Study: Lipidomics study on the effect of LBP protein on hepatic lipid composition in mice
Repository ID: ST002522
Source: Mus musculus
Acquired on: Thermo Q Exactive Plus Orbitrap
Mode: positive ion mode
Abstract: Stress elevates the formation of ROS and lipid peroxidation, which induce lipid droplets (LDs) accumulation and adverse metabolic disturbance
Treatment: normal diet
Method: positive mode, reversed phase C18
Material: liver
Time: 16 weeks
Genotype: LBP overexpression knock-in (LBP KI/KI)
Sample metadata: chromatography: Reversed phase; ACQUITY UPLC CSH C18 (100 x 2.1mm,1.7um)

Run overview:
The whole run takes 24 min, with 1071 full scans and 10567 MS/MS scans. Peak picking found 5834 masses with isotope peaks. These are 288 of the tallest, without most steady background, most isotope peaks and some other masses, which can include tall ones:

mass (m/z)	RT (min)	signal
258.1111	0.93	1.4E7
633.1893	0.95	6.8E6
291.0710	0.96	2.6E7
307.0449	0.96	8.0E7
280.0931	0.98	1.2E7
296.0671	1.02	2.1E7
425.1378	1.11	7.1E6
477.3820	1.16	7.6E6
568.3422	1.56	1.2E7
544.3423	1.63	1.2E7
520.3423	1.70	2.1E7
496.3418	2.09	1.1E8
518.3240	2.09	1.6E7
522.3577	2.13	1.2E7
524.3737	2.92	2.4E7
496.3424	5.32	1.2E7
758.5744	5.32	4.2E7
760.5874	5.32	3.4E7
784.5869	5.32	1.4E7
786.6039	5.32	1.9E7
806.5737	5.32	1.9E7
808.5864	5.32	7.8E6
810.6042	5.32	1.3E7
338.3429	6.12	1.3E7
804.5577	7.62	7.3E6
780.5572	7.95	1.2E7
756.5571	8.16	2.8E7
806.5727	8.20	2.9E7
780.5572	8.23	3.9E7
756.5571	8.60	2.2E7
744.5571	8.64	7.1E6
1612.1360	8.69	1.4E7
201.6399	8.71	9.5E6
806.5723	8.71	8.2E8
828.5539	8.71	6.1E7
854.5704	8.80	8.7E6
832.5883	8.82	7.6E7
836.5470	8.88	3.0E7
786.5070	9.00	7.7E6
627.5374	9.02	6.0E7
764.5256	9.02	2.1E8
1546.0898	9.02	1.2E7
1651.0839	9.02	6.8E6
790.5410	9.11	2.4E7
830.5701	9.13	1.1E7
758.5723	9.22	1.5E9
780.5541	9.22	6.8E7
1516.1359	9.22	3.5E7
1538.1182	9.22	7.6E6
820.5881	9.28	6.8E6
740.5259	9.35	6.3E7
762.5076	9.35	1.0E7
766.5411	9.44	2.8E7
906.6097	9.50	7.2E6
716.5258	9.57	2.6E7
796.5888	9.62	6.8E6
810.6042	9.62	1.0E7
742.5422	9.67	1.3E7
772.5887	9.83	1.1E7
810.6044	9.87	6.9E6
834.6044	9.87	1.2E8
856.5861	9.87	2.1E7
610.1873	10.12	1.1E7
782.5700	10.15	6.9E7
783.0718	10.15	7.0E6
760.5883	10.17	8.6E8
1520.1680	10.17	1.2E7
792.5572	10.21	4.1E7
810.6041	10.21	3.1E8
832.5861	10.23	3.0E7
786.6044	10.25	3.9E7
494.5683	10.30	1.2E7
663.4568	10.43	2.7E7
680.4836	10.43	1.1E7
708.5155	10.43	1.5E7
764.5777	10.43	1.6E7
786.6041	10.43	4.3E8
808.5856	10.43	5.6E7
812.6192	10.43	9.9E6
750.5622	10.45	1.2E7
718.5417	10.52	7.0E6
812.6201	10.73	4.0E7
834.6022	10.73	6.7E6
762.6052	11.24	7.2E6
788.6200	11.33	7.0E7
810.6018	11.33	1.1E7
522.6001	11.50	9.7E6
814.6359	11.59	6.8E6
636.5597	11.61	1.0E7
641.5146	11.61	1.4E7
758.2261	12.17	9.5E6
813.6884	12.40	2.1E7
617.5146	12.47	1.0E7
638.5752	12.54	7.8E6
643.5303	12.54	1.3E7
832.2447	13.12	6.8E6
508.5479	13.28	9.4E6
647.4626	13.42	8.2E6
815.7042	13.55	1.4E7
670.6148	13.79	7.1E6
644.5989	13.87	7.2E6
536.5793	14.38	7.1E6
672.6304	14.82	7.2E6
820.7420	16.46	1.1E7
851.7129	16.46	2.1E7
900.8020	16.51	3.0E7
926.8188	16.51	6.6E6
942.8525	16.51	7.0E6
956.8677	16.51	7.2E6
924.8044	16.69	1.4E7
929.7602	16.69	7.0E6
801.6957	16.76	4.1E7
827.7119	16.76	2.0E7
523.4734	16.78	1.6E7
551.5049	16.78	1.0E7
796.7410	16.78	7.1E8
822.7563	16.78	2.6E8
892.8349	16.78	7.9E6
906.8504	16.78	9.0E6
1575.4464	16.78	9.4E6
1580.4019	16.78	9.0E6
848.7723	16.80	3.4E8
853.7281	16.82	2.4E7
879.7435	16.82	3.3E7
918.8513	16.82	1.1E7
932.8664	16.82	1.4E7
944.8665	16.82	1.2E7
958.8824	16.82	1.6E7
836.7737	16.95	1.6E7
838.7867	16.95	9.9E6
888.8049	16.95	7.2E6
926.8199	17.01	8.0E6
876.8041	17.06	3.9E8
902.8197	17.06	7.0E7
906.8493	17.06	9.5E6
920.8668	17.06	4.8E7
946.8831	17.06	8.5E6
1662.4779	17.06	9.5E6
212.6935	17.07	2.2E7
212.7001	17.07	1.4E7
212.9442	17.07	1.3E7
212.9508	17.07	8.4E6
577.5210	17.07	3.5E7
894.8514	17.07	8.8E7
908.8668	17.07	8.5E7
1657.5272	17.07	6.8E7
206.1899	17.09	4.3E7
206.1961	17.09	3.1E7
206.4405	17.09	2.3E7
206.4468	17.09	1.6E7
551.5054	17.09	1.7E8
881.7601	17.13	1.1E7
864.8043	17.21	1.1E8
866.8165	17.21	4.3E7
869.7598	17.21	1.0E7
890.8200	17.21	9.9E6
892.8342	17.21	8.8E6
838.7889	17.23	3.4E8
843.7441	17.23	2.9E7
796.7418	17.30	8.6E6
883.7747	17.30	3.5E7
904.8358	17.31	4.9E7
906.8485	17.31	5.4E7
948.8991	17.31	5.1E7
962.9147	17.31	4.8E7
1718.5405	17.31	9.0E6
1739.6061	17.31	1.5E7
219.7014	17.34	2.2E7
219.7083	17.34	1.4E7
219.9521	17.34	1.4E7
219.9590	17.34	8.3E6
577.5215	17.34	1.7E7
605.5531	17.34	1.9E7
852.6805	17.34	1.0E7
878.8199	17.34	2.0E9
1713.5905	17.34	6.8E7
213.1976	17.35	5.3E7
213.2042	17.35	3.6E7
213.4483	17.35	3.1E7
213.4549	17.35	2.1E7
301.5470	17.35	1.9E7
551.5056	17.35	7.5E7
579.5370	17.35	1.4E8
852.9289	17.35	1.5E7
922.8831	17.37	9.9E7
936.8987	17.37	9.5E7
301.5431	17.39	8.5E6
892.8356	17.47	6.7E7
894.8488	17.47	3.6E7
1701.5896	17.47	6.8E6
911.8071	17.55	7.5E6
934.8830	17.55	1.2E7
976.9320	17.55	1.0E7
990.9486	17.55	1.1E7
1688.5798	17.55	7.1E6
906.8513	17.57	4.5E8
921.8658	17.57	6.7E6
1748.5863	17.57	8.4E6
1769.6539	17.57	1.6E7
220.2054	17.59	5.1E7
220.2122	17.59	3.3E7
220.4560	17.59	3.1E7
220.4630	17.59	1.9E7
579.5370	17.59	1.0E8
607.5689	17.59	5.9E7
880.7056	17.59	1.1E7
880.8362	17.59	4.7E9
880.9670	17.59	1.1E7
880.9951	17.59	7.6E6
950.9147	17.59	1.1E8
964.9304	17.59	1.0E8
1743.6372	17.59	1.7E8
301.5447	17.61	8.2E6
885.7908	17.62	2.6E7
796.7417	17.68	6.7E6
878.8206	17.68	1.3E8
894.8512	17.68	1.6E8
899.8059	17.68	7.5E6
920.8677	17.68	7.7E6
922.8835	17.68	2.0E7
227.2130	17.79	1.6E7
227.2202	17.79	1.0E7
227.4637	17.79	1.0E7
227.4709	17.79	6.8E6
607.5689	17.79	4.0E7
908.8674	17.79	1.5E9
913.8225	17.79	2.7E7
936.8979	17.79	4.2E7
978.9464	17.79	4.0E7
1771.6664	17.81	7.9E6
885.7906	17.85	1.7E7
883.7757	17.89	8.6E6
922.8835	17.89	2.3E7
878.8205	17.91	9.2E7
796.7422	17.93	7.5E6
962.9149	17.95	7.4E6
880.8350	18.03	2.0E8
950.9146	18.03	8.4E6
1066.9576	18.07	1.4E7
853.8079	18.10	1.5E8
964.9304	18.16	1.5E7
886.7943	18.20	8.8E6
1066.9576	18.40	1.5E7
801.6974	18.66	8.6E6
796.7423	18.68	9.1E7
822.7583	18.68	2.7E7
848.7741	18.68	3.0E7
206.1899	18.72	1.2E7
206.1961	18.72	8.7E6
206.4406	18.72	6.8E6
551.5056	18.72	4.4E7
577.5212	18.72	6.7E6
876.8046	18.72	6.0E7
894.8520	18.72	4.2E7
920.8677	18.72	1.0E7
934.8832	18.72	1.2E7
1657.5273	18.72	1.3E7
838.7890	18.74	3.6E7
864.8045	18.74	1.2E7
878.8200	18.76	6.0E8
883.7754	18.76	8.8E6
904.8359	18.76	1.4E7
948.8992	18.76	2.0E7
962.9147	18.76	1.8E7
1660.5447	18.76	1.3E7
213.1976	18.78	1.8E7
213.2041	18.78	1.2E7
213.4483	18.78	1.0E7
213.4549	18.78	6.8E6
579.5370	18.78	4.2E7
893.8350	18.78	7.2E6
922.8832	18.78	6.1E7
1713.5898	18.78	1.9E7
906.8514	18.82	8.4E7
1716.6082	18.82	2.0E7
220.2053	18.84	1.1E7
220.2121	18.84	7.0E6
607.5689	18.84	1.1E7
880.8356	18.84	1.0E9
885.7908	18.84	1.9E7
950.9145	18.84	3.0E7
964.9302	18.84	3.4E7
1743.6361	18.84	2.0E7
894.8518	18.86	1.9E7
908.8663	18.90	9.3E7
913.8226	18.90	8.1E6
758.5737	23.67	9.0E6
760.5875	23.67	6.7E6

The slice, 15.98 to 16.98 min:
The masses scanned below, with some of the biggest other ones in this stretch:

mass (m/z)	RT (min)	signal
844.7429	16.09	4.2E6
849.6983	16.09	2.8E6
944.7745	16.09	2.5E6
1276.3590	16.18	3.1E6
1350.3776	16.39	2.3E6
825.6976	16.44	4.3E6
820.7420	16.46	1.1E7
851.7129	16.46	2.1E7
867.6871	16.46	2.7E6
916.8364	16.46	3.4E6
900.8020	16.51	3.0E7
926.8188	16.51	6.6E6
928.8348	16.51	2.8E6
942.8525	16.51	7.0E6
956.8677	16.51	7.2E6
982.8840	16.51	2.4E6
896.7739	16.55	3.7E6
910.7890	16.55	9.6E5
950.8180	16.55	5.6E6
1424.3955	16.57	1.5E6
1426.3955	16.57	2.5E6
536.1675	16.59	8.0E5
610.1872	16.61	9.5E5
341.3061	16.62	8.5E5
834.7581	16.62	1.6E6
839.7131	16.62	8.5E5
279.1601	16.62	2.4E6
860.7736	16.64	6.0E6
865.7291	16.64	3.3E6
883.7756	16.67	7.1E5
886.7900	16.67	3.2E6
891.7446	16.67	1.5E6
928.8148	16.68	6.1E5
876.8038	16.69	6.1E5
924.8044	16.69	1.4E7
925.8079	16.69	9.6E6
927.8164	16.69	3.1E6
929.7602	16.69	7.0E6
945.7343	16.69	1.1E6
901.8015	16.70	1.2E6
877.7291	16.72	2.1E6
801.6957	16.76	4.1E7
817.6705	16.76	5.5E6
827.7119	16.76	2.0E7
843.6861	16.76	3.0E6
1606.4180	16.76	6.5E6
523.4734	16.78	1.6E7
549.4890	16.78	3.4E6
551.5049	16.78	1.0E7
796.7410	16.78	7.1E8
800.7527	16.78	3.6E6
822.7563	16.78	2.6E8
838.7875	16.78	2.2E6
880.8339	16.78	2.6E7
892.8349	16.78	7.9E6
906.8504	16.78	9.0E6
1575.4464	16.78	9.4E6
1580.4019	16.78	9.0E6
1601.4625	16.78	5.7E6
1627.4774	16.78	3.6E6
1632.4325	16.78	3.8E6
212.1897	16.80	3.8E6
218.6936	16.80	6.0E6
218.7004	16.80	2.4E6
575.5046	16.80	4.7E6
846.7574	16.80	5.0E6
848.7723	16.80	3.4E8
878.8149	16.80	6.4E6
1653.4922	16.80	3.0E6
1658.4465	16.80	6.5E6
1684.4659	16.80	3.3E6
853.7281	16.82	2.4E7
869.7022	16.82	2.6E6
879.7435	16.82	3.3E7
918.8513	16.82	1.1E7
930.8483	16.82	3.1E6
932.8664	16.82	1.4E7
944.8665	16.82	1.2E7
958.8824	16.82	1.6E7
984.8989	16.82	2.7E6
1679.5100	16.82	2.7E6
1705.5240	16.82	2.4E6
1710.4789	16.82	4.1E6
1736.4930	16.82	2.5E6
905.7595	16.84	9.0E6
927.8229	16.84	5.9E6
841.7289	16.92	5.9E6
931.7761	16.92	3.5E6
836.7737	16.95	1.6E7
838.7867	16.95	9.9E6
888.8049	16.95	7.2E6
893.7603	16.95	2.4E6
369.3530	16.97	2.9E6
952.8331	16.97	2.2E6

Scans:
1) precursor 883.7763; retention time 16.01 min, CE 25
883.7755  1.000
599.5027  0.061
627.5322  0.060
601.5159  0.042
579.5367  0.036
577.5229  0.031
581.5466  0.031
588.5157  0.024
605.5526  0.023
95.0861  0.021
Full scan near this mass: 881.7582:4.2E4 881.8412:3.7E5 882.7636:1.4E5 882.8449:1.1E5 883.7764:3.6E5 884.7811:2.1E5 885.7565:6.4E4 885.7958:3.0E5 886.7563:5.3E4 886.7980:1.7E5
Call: Ion formula probably C55H104NaO6+.

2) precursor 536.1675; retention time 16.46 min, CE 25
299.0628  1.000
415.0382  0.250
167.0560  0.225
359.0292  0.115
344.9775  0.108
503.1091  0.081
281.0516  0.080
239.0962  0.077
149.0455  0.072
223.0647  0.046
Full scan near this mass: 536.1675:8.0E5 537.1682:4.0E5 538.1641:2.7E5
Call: Reads as siloxane background ion.

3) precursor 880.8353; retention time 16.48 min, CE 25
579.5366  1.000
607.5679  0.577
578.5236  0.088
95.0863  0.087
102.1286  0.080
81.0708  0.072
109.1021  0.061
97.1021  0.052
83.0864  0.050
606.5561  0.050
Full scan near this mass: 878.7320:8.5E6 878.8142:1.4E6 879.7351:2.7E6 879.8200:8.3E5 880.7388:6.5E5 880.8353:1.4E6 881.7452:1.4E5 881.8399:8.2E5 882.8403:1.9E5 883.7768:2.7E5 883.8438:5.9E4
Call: Level 3: TG 52:0 | C55H106O6 | [M+NH4]+. Sum composition; the individual chains are not resolved.
Fragment ions: 81.0708: C6H9+; 83.0864: C6H11+; 95.0863: C7H11+; 97.1021: C7H13+; 102.1286: C6H16N+; 109.1021: C8H13+

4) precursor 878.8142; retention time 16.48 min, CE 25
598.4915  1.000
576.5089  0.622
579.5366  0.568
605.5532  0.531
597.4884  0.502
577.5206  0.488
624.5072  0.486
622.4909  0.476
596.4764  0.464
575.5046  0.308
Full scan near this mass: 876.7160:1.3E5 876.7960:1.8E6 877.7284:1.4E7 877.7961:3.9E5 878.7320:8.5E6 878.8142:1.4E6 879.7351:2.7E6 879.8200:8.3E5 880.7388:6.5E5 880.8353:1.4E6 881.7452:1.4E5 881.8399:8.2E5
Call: Not annotated. The spectrum may be mixed.

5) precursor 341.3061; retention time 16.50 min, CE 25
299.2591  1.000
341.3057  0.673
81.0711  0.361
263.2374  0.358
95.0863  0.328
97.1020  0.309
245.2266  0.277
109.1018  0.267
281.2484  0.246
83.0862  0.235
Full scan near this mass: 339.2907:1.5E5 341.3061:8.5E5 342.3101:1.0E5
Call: Precursor loses C3H6 to 299.2591. Low-mass fragments fit 109.1018 C8H13+, 97.1020 C7H13+, 95.0863 C7H11+, 83.0862 C6H11+, 81.0711 C6H9+.

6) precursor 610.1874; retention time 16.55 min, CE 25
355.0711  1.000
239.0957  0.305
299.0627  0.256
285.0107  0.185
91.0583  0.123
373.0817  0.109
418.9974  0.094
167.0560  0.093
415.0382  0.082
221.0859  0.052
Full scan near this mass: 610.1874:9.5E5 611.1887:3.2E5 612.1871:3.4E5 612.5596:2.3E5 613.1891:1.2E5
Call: Reads as siloxane background ion.

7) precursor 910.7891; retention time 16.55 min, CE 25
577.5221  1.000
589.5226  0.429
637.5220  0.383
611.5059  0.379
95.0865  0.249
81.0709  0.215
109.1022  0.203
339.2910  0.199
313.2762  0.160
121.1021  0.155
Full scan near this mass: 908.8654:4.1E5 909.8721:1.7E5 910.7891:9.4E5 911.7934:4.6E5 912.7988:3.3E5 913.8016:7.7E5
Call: Level 3: TG 55:6 | C58H100O6 | [M+NH4]+.
Fragment ions: 81.0709: C6H9+; 95.0865: C7H11+; 109.1022: C8H13+; 121.1021: C9H13+; 313.2762: C19H37O3+; 339.2910: C21H39O3+; 577.5221: C37H69O4+; 589.5226: C38H69O4+

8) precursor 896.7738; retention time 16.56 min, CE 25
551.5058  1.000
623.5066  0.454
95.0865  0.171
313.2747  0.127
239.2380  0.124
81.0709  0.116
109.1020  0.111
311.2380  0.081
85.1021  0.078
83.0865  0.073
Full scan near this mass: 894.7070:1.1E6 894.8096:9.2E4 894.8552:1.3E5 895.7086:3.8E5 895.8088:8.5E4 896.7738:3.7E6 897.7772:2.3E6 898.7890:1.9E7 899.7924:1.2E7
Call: [M+NH4]+ of TG 54:6, C57H98O6 (rule-based lipid annotation). Sum composition; the individual chains are not resolved.
Fragment ions: 81.0709: C6H9+; 83.0865: C6H11+; 85.1021: C6H13+; 95.0865: C7H11+; 109.1020: C8H13+; 239.2380: C16H31O+; 623.5066: C41H67O4+

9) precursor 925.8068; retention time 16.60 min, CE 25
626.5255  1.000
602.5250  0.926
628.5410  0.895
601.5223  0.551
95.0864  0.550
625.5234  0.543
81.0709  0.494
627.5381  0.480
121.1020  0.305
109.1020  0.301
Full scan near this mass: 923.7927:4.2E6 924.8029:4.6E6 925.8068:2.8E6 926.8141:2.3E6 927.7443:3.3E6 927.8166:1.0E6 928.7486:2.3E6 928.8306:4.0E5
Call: The ion is C59H106NO6+. Likely class: Glycerolipids. What was isolated is the M+1 isotope of that ion.

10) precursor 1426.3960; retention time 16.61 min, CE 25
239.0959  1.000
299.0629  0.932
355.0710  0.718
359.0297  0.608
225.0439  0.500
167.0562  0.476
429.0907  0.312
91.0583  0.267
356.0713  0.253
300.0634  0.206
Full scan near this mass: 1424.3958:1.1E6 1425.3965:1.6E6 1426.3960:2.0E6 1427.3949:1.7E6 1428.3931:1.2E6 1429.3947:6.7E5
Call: Reads as siloxane background ion.

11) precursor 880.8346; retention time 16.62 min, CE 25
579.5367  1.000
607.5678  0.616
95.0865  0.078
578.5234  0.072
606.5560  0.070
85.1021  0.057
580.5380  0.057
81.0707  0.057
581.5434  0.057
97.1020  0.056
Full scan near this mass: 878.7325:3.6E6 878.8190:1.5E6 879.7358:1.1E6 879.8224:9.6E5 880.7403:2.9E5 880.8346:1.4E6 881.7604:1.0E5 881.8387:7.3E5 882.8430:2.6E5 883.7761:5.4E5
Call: Lipid: TG 52:0 (C55H106O6, [M+NH4]+). Sum composition; the individual chains are not resolved.
Fragment ions: 81.0707: C6H9+; 85.1021: C6H13+; 95.0865: C7H11+; 97.1020: C7H13+

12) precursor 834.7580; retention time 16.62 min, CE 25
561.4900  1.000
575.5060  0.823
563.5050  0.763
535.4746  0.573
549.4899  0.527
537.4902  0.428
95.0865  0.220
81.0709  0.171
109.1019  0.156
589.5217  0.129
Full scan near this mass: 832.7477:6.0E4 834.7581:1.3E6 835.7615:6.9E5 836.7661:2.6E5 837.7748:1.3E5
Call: Lipid: TG 49:2 (C52H96O6, [M+NH4]+).
Fragment ions: 81.0709: C6H9+; 95.0865: C7H11+; 109.1019: C8H13+; 535.4746: C34H63O4+

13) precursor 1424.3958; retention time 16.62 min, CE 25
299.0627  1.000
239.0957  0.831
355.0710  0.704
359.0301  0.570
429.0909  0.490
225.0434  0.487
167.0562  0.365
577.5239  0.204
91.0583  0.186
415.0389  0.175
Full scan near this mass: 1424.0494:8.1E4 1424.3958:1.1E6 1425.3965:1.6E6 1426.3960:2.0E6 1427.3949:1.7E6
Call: Reads as siloxane background ion.

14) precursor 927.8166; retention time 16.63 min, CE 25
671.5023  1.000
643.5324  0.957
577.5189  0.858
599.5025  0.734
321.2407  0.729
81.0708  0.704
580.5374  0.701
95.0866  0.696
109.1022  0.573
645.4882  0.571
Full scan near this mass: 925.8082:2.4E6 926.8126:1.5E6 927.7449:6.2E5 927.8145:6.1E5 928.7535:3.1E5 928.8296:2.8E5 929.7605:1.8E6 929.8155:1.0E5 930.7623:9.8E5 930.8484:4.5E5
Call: The ion is C58H107N2O6+. Another ion of the same compound would help confirm this. The spectrum may be mixed.
Fragment ions: 81.0708: C6H9+; 95.0866: C7H11+; 109.1022: C8H13+; 321.2407: C15H33N2O5+; 577.5189: C32H69N2O6+; 580.5374: C39H68N2O+•; 599.5025: C34H67N2O6+; 645.4882: C38H65N2O6+

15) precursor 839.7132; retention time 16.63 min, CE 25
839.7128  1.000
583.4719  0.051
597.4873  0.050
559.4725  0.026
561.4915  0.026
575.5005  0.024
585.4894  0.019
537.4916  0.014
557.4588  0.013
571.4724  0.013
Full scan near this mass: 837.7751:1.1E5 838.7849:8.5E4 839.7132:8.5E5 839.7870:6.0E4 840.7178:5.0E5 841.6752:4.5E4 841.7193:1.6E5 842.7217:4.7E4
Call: Comes out with scan 12, and together they fit one molecule, C52H96O6, as [M+NH4]+ there and [M+Na]+ here. That would make the ion C52H96NaO6+.

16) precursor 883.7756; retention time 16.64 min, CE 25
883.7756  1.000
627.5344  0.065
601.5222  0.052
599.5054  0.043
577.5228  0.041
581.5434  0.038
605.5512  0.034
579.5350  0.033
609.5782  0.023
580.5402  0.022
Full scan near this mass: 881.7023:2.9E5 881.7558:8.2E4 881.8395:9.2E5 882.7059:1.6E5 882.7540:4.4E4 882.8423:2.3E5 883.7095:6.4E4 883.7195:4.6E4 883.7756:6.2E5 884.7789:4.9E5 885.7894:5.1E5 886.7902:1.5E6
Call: The ion is C55H104NaO6+.

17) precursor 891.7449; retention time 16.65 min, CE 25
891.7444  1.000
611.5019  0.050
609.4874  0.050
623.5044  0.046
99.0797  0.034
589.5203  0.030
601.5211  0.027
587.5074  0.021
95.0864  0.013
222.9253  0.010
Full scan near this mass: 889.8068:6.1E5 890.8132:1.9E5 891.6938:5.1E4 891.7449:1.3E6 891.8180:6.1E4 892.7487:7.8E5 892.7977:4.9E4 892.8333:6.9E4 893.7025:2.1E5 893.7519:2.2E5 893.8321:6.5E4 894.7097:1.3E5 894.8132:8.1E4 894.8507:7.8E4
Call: The ion is C56H100NaO6+. Likely class: Glycerolipids.
Fragment ions: 95.0864: C7H11+; 589.5203: C36H70NaO4+; 601.5211: C37H70NaO4+; 623.5044: C39H68NaO4+; 891.7444: C56H100NaO6+ (precursor)

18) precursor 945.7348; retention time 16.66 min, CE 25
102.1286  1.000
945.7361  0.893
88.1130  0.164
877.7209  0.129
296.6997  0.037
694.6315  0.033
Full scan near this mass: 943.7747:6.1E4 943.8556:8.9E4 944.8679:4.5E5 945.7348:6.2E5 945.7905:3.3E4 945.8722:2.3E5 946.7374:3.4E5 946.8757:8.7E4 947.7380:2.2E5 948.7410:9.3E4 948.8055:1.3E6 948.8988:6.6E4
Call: Ion formula probably C59H102KO6+. Another ion of the same compound would help confirm this. Some main peaks are unassigned, so the spectrum may be mixed.

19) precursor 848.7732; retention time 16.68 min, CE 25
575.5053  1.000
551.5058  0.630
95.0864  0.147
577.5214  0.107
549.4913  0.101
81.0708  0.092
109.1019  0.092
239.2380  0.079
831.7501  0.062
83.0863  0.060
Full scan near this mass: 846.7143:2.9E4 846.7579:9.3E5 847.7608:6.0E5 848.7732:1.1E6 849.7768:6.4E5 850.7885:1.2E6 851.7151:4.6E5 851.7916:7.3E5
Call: [M+NH4]+ of TG 50:2, C53H98O6 (rule-based lipid annotation).
Fragment ions: 81.0708: C6H9+; 83.0863: C6H11+; 95.0864: C7H11+; 109.1019: C8H13+; 549.4913: C35H65O4+; 831.7501: C53H99O6+

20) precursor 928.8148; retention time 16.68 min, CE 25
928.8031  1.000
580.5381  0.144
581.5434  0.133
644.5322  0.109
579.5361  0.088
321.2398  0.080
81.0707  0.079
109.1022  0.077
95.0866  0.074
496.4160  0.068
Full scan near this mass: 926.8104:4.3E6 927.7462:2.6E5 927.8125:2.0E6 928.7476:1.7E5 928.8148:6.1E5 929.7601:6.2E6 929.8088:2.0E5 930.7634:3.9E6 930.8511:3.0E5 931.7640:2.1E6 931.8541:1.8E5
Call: Low-mass fragments fit 109.1022 C8H13+, 95.0866 C7H11+, 81.0707 C6H9+.

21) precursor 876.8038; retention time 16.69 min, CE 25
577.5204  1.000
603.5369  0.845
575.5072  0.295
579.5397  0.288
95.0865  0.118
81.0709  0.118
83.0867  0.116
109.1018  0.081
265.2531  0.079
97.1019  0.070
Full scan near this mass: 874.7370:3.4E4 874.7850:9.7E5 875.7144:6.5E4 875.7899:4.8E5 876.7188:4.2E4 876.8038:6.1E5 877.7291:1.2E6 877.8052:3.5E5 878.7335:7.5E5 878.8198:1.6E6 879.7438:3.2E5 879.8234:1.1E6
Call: Level 3: TG 52:2 | C55H102O6 | [M+NH4]+.
Fragment ions: 81.0709: C6H9+; 83.0867: C6H11+; 95.0865: C7H11+; 97.1019: C7H13+; 109.1018: C8H13+; 575.5072: C37H67O4+; 579.5397: C37H71O4+

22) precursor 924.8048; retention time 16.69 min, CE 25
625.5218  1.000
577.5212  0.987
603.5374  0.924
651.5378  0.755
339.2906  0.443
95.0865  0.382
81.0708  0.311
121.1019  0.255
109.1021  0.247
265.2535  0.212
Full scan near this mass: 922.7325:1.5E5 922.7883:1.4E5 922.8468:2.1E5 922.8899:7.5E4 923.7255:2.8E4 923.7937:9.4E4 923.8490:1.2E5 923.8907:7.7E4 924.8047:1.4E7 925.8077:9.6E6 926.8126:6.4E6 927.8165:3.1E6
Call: Appears at about the same time as scan 18, and together they fit one molecule, C59H102O6, as [M+K]+ there and [M+NH4]+ here. Level 3: TG 56:6 | C59H102O6 | [M+NH4]+. Only the total of carbons and double bonds is known.
Fragment ions: 81.0708: C6H9+; 95.0865: C7H11+; 109.1021: C8H13+; 121.1019: C9H13+; 651.5378: C43H71O4+

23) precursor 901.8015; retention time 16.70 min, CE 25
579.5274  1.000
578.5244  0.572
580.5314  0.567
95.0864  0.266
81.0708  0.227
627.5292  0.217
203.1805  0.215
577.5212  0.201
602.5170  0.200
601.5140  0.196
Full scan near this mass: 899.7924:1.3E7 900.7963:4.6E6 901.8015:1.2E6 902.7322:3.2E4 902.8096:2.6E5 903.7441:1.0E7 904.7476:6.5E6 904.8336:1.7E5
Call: The ion is C56H105N2O6+. Another ion of the same compound would help confirm this.
Fragment ions: 81.0708: C6H9+; 95.0864: C7H11+; 203.1805: C15H23+; 577.5212: C32H69N2O6+; 601.5140: C38H67NO4+•; 627.5292: C40H69NO4+•

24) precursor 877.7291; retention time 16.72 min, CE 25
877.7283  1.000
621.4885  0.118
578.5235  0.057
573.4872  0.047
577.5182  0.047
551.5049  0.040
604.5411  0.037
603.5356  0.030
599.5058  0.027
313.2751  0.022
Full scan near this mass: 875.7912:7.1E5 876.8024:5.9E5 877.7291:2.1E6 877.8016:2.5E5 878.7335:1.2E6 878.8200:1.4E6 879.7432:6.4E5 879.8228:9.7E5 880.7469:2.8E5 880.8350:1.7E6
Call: C55H98NaO6+; most likely C55H98O6 as [M+Na]+. No structure assigned. Likely class: Glycerolipids.
Fragment ions: 551.5049: C33H68NaO4+; 599.5058: C37H68NaO4+; 603.5356: C37H72NaO4+; 621.4885: C39H66NaO4+; 877.7283: C55H98NaO6+ (precursor)

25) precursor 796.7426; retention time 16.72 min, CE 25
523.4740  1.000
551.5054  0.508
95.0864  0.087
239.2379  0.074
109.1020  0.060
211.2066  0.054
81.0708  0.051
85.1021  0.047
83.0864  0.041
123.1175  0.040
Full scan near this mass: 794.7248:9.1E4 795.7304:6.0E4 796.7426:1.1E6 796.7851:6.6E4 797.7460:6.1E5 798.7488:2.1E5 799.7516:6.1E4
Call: Lipid: TG 46:0 (C49H94O6, [M+NH4]+). Sum composition; the individual chains are not resolved.
Fragment ions: 81.0708: C6H9+; 83.0864: C6H11+; 85.1021: C6H13+; 95.0864: C7H11+; 109.1020: C8H13+; 211.2066: C14H27O+

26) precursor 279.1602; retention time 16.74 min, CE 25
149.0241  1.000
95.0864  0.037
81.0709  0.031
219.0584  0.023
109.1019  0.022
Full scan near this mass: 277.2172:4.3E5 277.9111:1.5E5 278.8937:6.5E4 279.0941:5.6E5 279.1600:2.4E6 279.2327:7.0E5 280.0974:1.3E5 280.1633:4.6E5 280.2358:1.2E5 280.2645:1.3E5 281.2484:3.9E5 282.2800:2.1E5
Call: The ion is C16H23O4+. Likely class: Benzene and substituted derivatives.
Fragment ions: 149.0241: C8H5O3+

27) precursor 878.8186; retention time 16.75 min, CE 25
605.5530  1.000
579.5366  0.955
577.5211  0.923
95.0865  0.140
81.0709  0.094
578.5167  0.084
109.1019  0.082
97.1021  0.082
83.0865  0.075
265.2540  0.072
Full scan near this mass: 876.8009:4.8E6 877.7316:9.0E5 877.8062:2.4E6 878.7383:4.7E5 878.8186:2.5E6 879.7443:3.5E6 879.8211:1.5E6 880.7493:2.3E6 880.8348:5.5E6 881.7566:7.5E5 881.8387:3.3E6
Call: Lipid: TG 52:1 (C55H104O6, [M+NH4]+).
Fragment ions: 81.0709: C6H9+; 83.0865: C6H11+; 95.0865: C7H11+; 97.1021: C7H13+; 109.1019: C8H13+; 265.2540: C18H33O+

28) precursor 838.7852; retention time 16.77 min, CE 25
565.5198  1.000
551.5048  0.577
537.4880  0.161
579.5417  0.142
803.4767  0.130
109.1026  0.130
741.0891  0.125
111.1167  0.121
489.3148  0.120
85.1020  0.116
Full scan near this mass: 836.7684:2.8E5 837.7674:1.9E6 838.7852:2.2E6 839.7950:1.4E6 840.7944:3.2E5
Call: Low-mass fragments fit 109.1026 C8H13+, 85.1020 C6H13+.

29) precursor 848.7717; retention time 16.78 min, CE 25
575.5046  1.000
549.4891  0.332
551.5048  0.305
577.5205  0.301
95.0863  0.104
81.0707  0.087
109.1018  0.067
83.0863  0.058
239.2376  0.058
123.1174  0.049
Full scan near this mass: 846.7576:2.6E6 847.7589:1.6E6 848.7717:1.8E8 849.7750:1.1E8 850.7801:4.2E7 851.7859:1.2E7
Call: triacylglycerol; TG 50:2; C53H98O6; [M+NH4]+. Sum composition; the individual chains are not resolved.
Fragment ions: 81.0707: C6H9+; 83.0863: C6H11+; 95.0863: C7H11+; 109.1018: C8H13+; 123.1174: C9H15+

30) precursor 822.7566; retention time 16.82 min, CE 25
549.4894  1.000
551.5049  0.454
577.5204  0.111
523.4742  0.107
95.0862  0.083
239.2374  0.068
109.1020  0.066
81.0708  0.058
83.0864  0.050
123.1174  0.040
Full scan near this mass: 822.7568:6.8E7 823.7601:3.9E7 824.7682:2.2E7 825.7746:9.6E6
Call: Lipid: TG 48:1 (C51H96O6, [M+NH4]+).
Fragment ions: 81.0708: C6H9+; 83.0864: C6H11+; 95.0862: C7H11+; 109.1020: C8H13+

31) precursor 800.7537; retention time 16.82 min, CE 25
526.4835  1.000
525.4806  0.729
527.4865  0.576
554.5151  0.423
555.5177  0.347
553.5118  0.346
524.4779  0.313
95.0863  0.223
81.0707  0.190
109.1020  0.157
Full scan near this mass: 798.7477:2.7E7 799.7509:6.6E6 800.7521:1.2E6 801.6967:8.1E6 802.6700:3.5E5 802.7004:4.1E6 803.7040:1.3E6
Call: Ion formula probably C50H99NNaO4+. Another ion of the same compound would help confirm this.

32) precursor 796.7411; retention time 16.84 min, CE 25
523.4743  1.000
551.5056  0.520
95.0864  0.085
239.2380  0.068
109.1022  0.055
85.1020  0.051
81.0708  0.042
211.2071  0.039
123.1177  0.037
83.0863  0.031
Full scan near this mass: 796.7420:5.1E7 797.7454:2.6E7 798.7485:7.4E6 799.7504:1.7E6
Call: Level 3: TG 46:0 | C49H94O6 | [M+NH4]+. Only the total of carbons and double bonds is known.
Fragment ions: 81.0708: C6H9+; 85.1020: C6H13+; 95.0864: C7H11+; 109.1022: C8H13+

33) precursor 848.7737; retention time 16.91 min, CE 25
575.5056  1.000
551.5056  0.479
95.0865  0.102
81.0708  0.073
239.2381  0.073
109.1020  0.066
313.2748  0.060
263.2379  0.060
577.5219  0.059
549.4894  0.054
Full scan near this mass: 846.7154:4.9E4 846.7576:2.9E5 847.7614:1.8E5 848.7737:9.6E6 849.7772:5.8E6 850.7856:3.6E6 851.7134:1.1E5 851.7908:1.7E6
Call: Level 3: TG 50:2 | C53H98O6 | [M+NH4]+.
Fragment ions: 81.0708: C6H9+; 95.0865: C7H11+; 109.1020: C8H13+; 239.2381: C16H31O+; 577.5219: C37H69O4+

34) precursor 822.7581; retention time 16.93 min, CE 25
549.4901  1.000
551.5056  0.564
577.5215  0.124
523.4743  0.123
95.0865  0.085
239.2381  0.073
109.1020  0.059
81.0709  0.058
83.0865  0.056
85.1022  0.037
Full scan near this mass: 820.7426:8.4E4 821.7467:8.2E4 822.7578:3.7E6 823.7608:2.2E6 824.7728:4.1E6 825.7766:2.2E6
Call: Lipid: TG 48:1 (C51H96O6, [M+NH4]+).
Fragment ions: 81.0709: C6H9+; 83.0865: C6H11+; 95.0865: C7H11+; 109.1020: C8H13+; 239.2381: C16H31O+

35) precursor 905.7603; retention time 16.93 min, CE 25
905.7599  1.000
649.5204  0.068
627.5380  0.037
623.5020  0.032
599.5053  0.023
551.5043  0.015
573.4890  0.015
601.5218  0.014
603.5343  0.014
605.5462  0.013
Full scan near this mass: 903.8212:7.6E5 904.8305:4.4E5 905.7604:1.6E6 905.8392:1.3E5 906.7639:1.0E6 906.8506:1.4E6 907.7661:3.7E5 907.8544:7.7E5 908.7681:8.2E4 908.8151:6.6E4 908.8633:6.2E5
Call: C57H102NaO6+; most likely C57H102O6 as [M+Na]+. No structure assigned. Likely class: Glycerolipids.
Fragment ions: 551.5043: C33H68NaO4+; 573.4890: C35H66NaO4+; 599.5053: C37H68NaO4+; 601.5218: C37H70NaO4+; 649.5204: C41H70NaO4+; 905.7599: C57H102NaO6+ (precursor)

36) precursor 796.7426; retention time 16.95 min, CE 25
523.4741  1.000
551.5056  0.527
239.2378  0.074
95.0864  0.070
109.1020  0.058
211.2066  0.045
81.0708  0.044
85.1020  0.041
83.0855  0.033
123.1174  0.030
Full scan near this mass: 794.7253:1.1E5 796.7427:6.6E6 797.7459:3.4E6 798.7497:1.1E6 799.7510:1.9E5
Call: triacylglycerol; TG 46:0; C49H94O6; [M+NH4]+.
Fragment ions: 81.0708: C6H9+; 85.1020: C6H13+; 95.0864: C7H11+; 109.1020: C8H13+; 211.2066: C14H27O+

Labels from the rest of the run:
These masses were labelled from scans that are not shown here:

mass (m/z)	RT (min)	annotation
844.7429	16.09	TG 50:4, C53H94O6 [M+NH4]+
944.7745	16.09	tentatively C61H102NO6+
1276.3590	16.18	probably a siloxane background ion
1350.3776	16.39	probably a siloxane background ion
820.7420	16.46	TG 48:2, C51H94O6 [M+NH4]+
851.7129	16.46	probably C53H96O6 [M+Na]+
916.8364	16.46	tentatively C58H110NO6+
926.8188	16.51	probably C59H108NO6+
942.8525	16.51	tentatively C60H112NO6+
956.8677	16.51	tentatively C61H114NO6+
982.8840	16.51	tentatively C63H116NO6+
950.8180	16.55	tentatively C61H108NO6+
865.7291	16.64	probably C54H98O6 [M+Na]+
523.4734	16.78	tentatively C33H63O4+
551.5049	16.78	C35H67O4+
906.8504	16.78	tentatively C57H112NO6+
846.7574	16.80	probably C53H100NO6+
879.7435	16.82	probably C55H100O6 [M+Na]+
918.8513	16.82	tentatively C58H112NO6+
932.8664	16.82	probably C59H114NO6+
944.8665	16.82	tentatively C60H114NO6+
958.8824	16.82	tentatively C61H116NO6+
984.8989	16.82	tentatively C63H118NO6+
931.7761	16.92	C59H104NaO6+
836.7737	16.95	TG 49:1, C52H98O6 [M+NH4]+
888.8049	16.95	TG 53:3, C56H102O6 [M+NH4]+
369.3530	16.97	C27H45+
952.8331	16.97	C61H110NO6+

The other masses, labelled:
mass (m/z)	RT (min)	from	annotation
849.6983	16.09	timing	probably [M+Na]+ of the molecule that gives 844.7429 (TG 50:4)
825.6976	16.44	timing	probably [M+Na]+ of the molecule that gives 820.7420 (TG 48:2)
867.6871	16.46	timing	probably [M+K]+ of the molecule that gives 851.7129 (C53H96O6)
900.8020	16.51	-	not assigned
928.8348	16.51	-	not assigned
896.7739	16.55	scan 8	TG 54:6, C57H98O6 [M+NH4]+
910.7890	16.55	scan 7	TG 55:6, C58H100O6 [M+NH4]+
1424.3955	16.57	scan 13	probably a siloxane background ion
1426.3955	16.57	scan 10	probably a siloxane background ion
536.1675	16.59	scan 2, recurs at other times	probably a siloxane background ion (perhaps background, or a peak's tail)
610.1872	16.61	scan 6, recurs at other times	probably a siloxane background ion (perhaps background, or a peak's tail)
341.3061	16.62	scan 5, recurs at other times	not assigned (perhaps background, or a peak's tail)
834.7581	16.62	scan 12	TG 49:2, C52H96O6 [M+NH4]+
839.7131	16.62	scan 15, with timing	probably [M+Na]+ of the molecule that gives 834.7581 (TG 49:2)
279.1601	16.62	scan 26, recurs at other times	C16H23O4+ (perhaps background, or a peak's tail)
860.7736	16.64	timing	probably [M+NH4]+ of the molecule that gives 865.7291 (C54H98O6)
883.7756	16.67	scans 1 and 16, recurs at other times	tentatively C55H104NaO6+ (perhaps background, or a peak's tail)
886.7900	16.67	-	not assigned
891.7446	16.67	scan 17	C56H100NaO6+
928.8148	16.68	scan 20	not assigned
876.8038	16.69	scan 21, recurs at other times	TG 52:2, C55H102O6 [M+NH4]+ (perhaps background, or a peak's tail)
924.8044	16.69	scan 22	TG 56:6, C59H102O6 [M+NH4]+
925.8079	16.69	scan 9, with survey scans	probably an isotope peak of 924.8044
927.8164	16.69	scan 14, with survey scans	probably an isotope peak of 926.8125, and not the ion that its scan alone suggests
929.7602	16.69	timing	probably [M+Na]+ of the molecule that gives 924.8044 (TG 56:6)
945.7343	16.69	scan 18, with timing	probably [M+K]+ of the molecule that gives 924.8044 (TG 56:6)
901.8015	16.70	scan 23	probably C56H105N2O6+
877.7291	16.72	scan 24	probably C55H98O6 [M+Na]+
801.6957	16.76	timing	probably [M+Na]+ of the molecule that gives 796.7410 (TG 46:0)
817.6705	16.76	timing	probably [M+K]+ of the molecule that gives 796.7410 (TG 46:0)
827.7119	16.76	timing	probably [M+Na]+ of the molecule that gives 822.7563 (TG 48:1)
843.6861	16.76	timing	probably [M+K]+ of the molecule that gives 822.7563 (TG 48:1)
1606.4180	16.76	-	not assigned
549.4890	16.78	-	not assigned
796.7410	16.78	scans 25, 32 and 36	TG 46:0, C49H94O6 [M+NH4]+
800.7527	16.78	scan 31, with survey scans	probably an isotope peak of 796.7410, and not the ion that its scan alone suggests
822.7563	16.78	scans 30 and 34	TG 48:1, C51H96O6 [M+NH4]+
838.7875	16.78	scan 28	not assigned
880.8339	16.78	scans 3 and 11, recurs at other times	TG 52:0, C55H106O6 [M+NH4]+ (perhaps background, or a peak's tail)
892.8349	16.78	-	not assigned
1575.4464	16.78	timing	probably [2M+NH4]+ of the molecule that gives 796.7410 (TG 46:0)
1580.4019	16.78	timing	probably [2M+Na]+ of the molecule that gives 796.7410 (TG 46:0)
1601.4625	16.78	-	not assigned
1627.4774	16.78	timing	probably [2M+NH4]+ of the molecule that gives 822.7563 (TG 48:1)
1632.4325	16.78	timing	probably [2M+Na]+ of the molecule that gives 822.7563 (TG 48:1)
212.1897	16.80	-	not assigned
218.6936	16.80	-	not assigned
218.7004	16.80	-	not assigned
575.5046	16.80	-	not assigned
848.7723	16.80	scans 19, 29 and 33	TG 50:2, C53H98O6 [M+NH4]+
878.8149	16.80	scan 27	TG 52:1, C55H104O6 [M+NH4]+
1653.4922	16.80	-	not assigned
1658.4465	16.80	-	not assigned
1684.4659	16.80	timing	probably [2M+Na]+ of the molecule that gives 848.7723 (TG 50:2)
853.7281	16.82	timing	probably [M+Na]+ of the molecule that gives 848.7723 (TG 50:2)
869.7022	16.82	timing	probably [M+K]+ of the molecule that gives 848.7723 (TG 50:2)
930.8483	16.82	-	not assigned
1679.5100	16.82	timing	probably [2M+NH4]+ of the molecule that gives 848.7723 (TG 50:2)
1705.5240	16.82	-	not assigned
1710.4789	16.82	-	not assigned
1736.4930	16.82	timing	probably [2M+Na]+ of the molecule that gives 879.7435 (C55H100O6)
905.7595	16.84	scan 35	probably C57H102O6 [M+Na]+
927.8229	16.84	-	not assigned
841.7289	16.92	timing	probably [M+Na]+ of the molecule that gives 836.7737 (TG 49:1)
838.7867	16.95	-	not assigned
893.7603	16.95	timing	probably [M+Na]+ of the molecule that gives 888.8049 (TG 53:3)

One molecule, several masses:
- At 16.09 min, 2 masses probably come from one molecule, TG 50:4 (C53H94O6): 844.7429 [M+NH4]+ and 849.6983 [M+Na]+.
- At 16.46 min, 2 masses probably come from one molecule, TG 48:2 (C51H94O6): 820.7420 [M+NH4]+ and 825.6976 [M+Na]+.
- At 16.46 min, 2 masses probably come from one molecule, C53H96O6: 851.7129 [M+Na]+ and 867.6871 [M+K]+.
- At 16.62 min, 2 masses probably come from one molecule, TG 49:2 (C52H96O6): 834.7581 [M+NH4]+ and 839.7131 [M+Na]+.
- At 16.64 min, 2 masses probably come from one molecule, C54H98O6: 865.7291 [M+Na]+ and 860.7736 [M+NH4]+.
- At 16.69 min, 3 masses probably come from one molecule, TG 56:6 (C59H102O6): 924.8044 [M+NH4]+, 929.7602 [M+Na]+ and 945.7343 [M+K]+.
- At 16.78 min, 5 masses probably come from one molecule, TG 46:0 (C49H94O6): 796.7410 [M+NH4]+, 801.6957 [M+Na]+, 817.6705 [M+K]+, 1580.4019 [2M+Na]+ and 1575.4464 [2M+NH4]+.
- At 16.78 min, 5 masses probably come from one molecule, TG 48:1 (C51H96O6): 822.7563 [M+NH4]+, 827.7119 [M+Na]+, 843.6861 [M+K]+, 1632.4325 [2M+Na]+ and 1627.4774 [2M+NH4]+.
- At 16.80 min, 5 masses probably come from one molecule, TG 50:2 (C53H98O6): 848.7723 [M+NH4]+, 853.7281 [M+Na]+, 869.7022 [M+K]+, 1684.4659 [2M+Na]+ and 1679.5100 [2M+NH4]+.
- At 16.82 min, 2 masses probably come from one molecule, C55H100O6: 879.7435 [M+Na]+ and 1736.4930 [2M+Na]+.
- At 16.95 min, 2 masses probably come from one molecule, TG 49:1 (C52H98O6): 836.7737 [M+NH4]+ and 841.7289 [M+Na]+.
- At 16.95 min, 2 masses probably come from one molecule, TG 53:3 (C56H102O6): 888.8049 [M+NH4]+ and 893.7603 [M+Na]+.